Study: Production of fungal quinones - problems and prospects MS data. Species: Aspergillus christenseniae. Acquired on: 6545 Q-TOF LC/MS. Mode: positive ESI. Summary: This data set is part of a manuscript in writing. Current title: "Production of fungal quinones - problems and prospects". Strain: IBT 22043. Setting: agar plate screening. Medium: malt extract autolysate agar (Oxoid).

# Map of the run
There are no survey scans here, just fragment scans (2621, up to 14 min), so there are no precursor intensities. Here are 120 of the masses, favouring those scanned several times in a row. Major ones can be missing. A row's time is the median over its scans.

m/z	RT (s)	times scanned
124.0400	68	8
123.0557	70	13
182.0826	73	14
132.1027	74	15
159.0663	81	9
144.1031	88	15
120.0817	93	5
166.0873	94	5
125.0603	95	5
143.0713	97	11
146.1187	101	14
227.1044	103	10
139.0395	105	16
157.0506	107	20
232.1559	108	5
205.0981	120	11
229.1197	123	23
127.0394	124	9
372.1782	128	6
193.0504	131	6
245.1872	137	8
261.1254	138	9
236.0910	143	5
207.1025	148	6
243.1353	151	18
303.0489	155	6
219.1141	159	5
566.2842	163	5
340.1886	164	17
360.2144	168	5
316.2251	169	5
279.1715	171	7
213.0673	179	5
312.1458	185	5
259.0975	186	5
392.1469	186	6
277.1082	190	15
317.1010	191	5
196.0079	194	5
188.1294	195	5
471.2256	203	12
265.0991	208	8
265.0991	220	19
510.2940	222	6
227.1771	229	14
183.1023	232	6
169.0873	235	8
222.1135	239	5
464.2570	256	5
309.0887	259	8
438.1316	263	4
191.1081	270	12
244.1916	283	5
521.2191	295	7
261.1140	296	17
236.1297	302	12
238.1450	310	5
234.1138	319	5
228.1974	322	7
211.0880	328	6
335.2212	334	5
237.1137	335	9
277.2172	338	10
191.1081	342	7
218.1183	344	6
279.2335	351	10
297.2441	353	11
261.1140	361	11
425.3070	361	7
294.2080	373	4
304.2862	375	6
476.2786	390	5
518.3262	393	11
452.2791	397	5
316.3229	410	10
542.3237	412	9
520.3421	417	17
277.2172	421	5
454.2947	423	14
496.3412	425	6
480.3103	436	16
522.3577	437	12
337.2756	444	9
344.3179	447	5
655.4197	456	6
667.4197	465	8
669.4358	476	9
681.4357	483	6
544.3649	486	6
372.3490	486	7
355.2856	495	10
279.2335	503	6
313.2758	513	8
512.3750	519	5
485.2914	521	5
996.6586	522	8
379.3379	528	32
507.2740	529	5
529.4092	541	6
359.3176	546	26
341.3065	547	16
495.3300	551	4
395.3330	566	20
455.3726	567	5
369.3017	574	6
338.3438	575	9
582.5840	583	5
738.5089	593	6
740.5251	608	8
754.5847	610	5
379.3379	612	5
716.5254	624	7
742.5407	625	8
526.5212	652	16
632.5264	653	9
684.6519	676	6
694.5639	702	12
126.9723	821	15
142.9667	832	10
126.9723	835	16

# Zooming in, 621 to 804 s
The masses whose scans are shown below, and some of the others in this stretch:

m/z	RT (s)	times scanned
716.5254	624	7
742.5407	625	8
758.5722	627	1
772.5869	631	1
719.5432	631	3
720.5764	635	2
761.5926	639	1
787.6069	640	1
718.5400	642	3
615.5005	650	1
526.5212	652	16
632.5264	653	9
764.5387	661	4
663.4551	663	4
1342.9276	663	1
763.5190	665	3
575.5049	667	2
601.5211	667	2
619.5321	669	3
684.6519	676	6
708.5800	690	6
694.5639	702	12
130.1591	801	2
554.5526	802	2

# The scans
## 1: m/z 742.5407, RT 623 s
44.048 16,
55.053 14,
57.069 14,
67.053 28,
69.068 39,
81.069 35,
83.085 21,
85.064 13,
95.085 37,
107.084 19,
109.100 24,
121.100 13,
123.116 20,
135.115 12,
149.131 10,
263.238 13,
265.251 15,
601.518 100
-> Level 3: PE 36:3 | C41H76NO8P | [M+H]+.
Peak assignments:
- 44.048 C2H6N+
- 55.053 C4H7+
- 57.069 C4H9+
- 67.053 C5H7+
- 69.068 C5H9+
- 81.069 C6H9+
- 83.085 C6H11+
- 85.064 C5H9O+
- 95.085 C7H11+
- 109.100 C8H13+
- 121.100 C9H13+
- 123.116 C9H15+
- 135.115 C10H15+
- 149.131 C11H17+
- 265.251 C18H33O+
- 601.518 C39H69O4+

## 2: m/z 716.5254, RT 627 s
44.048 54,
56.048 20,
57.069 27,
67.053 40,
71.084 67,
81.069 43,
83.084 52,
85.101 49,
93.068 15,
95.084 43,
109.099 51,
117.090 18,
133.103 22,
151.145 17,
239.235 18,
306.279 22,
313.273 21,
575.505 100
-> Composition C39H75NO8P+; not identified further. Estimated probability 0.99. Likely class: Glycerophospholipids.
Peak assignments:
- 44.048 C2H6N+
- 57.069 C4H9+
- 67.053 C5H7+
- 71.084 C5H11+
- 81.069 C6H9+
- 83.084 C6H11+
- 85.101 C6H13+
- 93.068 C7H9+
- 95.084 C7H11+
- 117.090 C6H13O2+
- 239.235 C16H31O+
- 306.279 C20H36NO+
- 313.273 C19H37O3+

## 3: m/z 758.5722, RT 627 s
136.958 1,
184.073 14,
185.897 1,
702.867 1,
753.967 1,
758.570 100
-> Lipid: PC 34:2 (C42H80NO8P, [M+H]+).
Peak assignments:
- 184.073 C5H15NO4P+
- 758.570 precursor

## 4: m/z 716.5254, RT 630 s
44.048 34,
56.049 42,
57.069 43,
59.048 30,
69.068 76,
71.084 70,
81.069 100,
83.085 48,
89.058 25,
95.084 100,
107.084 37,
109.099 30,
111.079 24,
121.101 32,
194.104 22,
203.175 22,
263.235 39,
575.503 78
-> Lipid: PE 34:2 (C39H74NO8P, [M+H]+).
Peak assignments:
- 44.048 C2H6N+
- 56.049 C3H6N+
- 57.069 C4H9+
- 59.048 C3H7O+
- 71.084 C5H11+
- 81.069 C6H9+
- 83.085 C6H11+
- 95.084 C7H11+
- 111.079 C7H11O+
- 121.101 C9H13+
- 263.235 C18H31O+

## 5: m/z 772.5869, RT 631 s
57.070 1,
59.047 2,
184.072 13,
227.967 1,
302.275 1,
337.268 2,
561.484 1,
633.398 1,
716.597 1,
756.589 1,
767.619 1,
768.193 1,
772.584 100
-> Tentative composition C43H83NO8P+. Estimated probability 0.76. Likely class: Glycerophospholipids.
Peak assignments:
- 57.070 C4H9+
- 184.072 C5H15NO4P+
- 561.484 C36H65O4+
- 772.584 precursor

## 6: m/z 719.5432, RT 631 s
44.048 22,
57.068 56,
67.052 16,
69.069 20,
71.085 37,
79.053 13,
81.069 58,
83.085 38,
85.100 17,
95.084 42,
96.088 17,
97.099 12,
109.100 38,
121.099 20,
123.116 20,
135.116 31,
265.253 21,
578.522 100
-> A weak lead: PE 34:1, C39H76NO8P, [M+H]+. The selected precursor is its M+1 isotope peak. Estimated probability 0.62.

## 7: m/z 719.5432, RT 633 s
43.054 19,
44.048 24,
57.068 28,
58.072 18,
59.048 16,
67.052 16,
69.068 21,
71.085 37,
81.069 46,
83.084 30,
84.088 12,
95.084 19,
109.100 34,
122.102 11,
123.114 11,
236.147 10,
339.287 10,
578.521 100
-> A weak lead: PE 34:1, C39H76NO8P, [M+H]+. The selected precursor is its M+1 isotope peak. Estimated probability 0.63.

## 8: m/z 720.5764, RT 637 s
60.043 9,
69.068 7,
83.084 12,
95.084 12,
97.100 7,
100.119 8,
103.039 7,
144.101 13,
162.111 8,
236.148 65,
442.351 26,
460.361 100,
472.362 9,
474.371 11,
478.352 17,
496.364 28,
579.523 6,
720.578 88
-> Low-mass fragments fit 162.111 C7H16NO3+, 144.101 C7H14NO2+, 103.039 C4H7O3+, 97.100 C7H13+, 95.084 C7H11+, 60.043 C2H6NO+.

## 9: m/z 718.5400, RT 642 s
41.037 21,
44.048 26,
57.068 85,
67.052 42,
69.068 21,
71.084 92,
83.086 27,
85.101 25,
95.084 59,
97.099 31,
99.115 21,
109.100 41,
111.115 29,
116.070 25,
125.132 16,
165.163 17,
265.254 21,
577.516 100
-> Composition C39H77NO8P+; not identified further. Estimated probability 1.00. Likely class: Glycerophospholipids.
Peak assignments:
- 71.084 C5H11+
- 83.086 C6H11+
- 85.101 C6H13+
- 95.084 C7H11+
- 99.115 C7H15+
- 109.100 C8H13+
- 111.115 C8H15+
- 116.070 C5H10NO2+
- 125.132 C9H17+
- 165.163 C12H21+
- 577.516 C37H69O4+

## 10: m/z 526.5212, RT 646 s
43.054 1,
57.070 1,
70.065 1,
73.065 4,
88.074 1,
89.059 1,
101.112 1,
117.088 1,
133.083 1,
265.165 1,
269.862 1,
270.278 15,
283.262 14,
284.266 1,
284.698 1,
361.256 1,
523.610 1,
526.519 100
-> Tentative composition C33H68NO3+. Estimated probability 0.77.
Peak assignments:
- 43.054 C3H7+
- 57.070 C4H9+
- 70.065 C4H8N+
- 73.065 C4H9O+
- 270.278 C17H36NO+
- 283.262 C18H35O2+
- 526.519 precursor

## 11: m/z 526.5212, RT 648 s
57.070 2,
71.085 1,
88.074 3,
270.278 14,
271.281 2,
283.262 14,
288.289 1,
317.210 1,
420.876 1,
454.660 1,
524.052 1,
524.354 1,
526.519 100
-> Composition C33H68NO3+; not identified further. Estimated probability 0.98.
Peak assignments:
- 57.070 C4H9+
- 71.085 C5H11+
- 270.278 C17H36NO+
- 283.262 C18H35O2+
- 288.289 C17H38NO2+
- 526.519 precursor

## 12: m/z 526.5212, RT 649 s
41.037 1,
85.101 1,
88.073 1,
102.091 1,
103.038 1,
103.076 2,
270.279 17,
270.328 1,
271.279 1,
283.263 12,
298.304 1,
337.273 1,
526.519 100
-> Composition C33H68NO3+; not identified further. A better scan would help confirm this.

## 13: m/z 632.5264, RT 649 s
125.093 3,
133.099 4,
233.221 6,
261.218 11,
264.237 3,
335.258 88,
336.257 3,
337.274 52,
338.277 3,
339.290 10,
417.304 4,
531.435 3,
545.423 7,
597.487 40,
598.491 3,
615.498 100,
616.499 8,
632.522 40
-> Composition C39H70NO5+; not identified further. Estimated probability 1.00. Likely class: Glycerolipids.
Peak assignments:
- 261.218 C18H29O+
- 337.274 C24H35N+•
- 339.290 C24H37N+•
- 597.487 C39H65O4+ (loss of H2O + NH3)
- 632.522 precursor

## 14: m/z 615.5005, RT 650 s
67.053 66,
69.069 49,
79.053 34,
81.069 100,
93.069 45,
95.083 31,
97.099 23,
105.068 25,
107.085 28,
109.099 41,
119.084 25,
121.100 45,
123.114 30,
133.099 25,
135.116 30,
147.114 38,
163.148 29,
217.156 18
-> Tentative composition C39H67O5+. Estimated probability 0.78.
Peak assignments:
- 67.053 C5H7+
- 69.069 C5H9+
- 79.053 C6H7+
- 81.069 C6H9+
- 93.069 C7H9+
- 105.068 C8H9+
- 107.085 C8H11+
- 119.084 C9H11+
- 121.100 C9H13+
- 135.116 C10H15+
- 217.156 C15H21O+

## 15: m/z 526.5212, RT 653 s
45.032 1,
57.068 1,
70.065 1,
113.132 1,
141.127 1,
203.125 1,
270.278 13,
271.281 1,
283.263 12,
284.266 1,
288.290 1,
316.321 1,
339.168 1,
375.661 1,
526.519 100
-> Likely formula C33H67NO3 ([M+H]+, ion C33H68NO3+). Estimated probability 0.82. Likely class: Fatty Acyls. A better scan would help confirm this.
Peak assignments:
- 70.065 C4H8N+
- 113.132 C8H17+
- 141.127 C9H17O+
- 270.278 C17H36NO+
- 283.263 C18H35O2+
- 526.519 precursor

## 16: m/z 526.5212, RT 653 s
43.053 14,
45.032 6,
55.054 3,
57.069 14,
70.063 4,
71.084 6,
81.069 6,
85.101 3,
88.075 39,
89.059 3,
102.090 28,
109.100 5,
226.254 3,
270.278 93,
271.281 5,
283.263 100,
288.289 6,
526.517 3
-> Composition C33H68NO3+; not identified further. Estimated probability 0.98.
Peak assignments:
- 45.032 C2H5O+
- 57.069 C4H9+
- 71.084 C5H11+
- 81.069 C6H9+
- 109.100 C8H13+
- 270.278 C17H36NO+
- 526.517 precursor

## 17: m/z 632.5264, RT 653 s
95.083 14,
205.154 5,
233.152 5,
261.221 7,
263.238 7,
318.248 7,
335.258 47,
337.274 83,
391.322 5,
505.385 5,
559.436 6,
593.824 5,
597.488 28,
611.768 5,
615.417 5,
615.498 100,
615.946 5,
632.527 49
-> Composition C39H70NO5+; not identified further. A better scan would help confirm this.

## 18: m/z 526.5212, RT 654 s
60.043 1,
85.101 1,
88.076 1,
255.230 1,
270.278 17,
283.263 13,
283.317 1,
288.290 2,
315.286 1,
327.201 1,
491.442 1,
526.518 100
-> Likely formula C33H67NO3 ([M+H]+, ion C33H68NO3+). Estimated probability 0.84. Likely class: Fatty Acyls. A better scan would help confirm this.
Peak assignments:
- 85.101 C6H13+
- 88.076 C4H10NO+
- 255.230 C16H31O2+
- 270.278 C17H36NO+
- 315.286 C19H39O3+
- 526.518 precursor

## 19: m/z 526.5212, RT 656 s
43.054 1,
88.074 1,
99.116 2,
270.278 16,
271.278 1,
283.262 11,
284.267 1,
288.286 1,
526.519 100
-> Likely formula C33H67NO3 ([M+H]+, ion C33H68NO3+). Estimated probability 0.83. Likely class: Fatty Acyls. A better scan would help confirm this.
Peak assignments:
- 43.054 C3H7+
- 99.116 C7H15+
- 270.278 C17H36NO+
- 283.262 C18H35O2+
- 526.519 precursor

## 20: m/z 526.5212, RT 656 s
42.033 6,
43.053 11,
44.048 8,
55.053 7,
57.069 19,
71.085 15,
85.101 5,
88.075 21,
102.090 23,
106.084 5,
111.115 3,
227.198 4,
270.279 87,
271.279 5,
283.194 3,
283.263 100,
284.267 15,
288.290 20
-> Composition C33H68NO3+; not identified further. Estimated probability 0.98.
Peak assignments:
- 43.053 C3H7+
- 57.069 C4H9+
- 71.085 C5H11+
- 85.101 C6H13+
- 270.279 C17H36NO+

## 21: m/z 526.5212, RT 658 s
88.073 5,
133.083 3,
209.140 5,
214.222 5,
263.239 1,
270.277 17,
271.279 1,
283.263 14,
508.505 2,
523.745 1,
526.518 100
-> Composition C33H68NO3+; not identified further. A better scan would help confirm this.

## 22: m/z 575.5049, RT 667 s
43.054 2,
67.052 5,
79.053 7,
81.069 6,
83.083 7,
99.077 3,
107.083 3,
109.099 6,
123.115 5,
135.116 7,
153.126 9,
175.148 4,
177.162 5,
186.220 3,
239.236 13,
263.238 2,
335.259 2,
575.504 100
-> Low-mass fragments fit 135.116 C10H15+, 81.069 C6H9+, 43.054 C3H7+.

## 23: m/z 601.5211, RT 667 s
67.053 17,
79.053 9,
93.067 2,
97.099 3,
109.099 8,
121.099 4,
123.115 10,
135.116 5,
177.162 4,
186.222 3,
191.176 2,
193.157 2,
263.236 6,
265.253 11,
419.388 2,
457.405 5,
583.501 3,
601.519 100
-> Precursor loses H2O to 583.501. Low-mass fragments fit 135.116 C10H15+, 79.053 C6H7+.

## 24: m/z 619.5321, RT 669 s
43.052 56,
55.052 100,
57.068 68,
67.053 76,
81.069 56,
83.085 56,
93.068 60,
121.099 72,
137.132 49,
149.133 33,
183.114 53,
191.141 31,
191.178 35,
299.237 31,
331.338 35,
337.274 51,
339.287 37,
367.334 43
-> Likely formula C39H70O5 ([M+H]+, ion C39H71O5+).

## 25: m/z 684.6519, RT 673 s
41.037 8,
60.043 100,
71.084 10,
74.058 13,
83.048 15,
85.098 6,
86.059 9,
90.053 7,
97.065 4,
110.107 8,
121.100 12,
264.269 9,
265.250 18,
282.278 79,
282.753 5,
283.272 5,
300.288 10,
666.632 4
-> Likely formula C42H85NO5 ([M+H]+, ion C42H86NO5+). Estimated probability 0.93. Likely class: Sphingolipids.
Peak assignments:
- 60.043 C2H6NO+
- 71.084 C5H11+
- 83.048 C5H7O+
- 86.059 C4H8NO+
- 90.053 C3H8NO2+
- 97.065 C6H9O+
- 121.100 C9H13+
- 265.250 C18H33O+
- 282.278 C18H36NO+
- 300.288 C18H38NO2+
- 666.632 C42H84NO4+ (loss of H2O)

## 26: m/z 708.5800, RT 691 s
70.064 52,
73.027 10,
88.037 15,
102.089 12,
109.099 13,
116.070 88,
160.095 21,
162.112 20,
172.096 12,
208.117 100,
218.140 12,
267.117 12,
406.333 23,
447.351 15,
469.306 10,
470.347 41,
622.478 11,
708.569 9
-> Low-mass fragments fit 172.096 C8H14NO3+, 162.112 C7H16NO3+, 116.070 C5H10NO2+, 73.027 C3H5O2+, 70.064 C4H8N+. Commonly read as 70.064 (proline immonium), though other structures fit.

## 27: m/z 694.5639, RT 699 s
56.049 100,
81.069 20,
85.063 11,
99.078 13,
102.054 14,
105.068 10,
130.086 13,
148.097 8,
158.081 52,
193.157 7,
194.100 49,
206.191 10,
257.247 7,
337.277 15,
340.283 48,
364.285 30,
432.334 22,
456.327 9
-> Low-mass fragments fit 158.081 C7H12NO3+, 148.097 C6H14NO3+, 130.086 C6H12NO2+, 105.068 C8H9+, 102.054 C4H8NO2+, 81.069 C6H9+, 56.049 C3H6N+.

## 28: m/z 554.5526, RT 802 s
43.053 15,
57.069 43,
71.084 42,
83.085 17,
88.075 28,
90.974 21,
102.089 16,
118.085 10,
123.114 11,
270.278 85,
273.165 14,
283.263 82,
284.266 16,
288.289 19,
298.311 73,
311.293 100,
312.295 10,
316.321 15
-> Composition C35H72NO3+; not identified further. Estimated probability 0.99.
Peak assignments:
- 43.053 C3H7+
- 57.069 C4H9+
- 71.084 C5H11+
- 83.085 C6H11+
- 270.278 C17H36NO+
- 283.263 C18H35O2+
- 288.289 C17H38NO2+
- 311.293 C20H39O2+
- 316.321 C19H42NO2+

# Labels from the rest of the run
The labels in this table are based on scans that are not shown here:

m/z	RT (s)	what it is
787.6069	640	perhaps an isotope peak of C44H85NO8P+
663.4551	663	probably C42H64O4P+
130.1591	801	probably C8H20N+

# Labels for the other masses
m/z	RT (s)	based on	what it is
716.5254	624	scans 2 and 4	PE 34:2, C39H74NO8P [M+H]+
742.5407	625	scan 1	PE 36:3, C41H76NO8P [M+H]+
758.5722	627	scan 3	PC 34:2, C42H80NO8P [M+H]+
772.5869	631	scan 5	tentatively C43H83NO8P+
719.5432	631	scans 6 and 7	perhaps an isotope peak of C39H77NO8P+
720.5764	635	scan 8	no label
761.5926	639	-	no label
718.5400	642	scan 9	C39H77NO8P+
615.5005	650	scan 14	tentatively C39H67O5+
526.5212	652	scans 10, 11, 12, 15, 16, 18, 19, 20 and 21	probably C33H67NO3 [M+H]+
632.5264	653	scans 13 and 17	C39H70NO5+
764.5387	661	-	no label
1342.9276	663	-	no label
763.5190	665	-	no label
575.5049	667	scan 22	no label
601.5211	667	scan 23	no label
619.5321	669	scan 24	probably C39H70O5 [M+H]+
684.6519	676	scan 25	probably C42H85NO5 [M+H]+
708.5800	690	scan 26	no label
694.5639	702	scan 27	no label
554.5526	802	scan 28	C35H72NO3+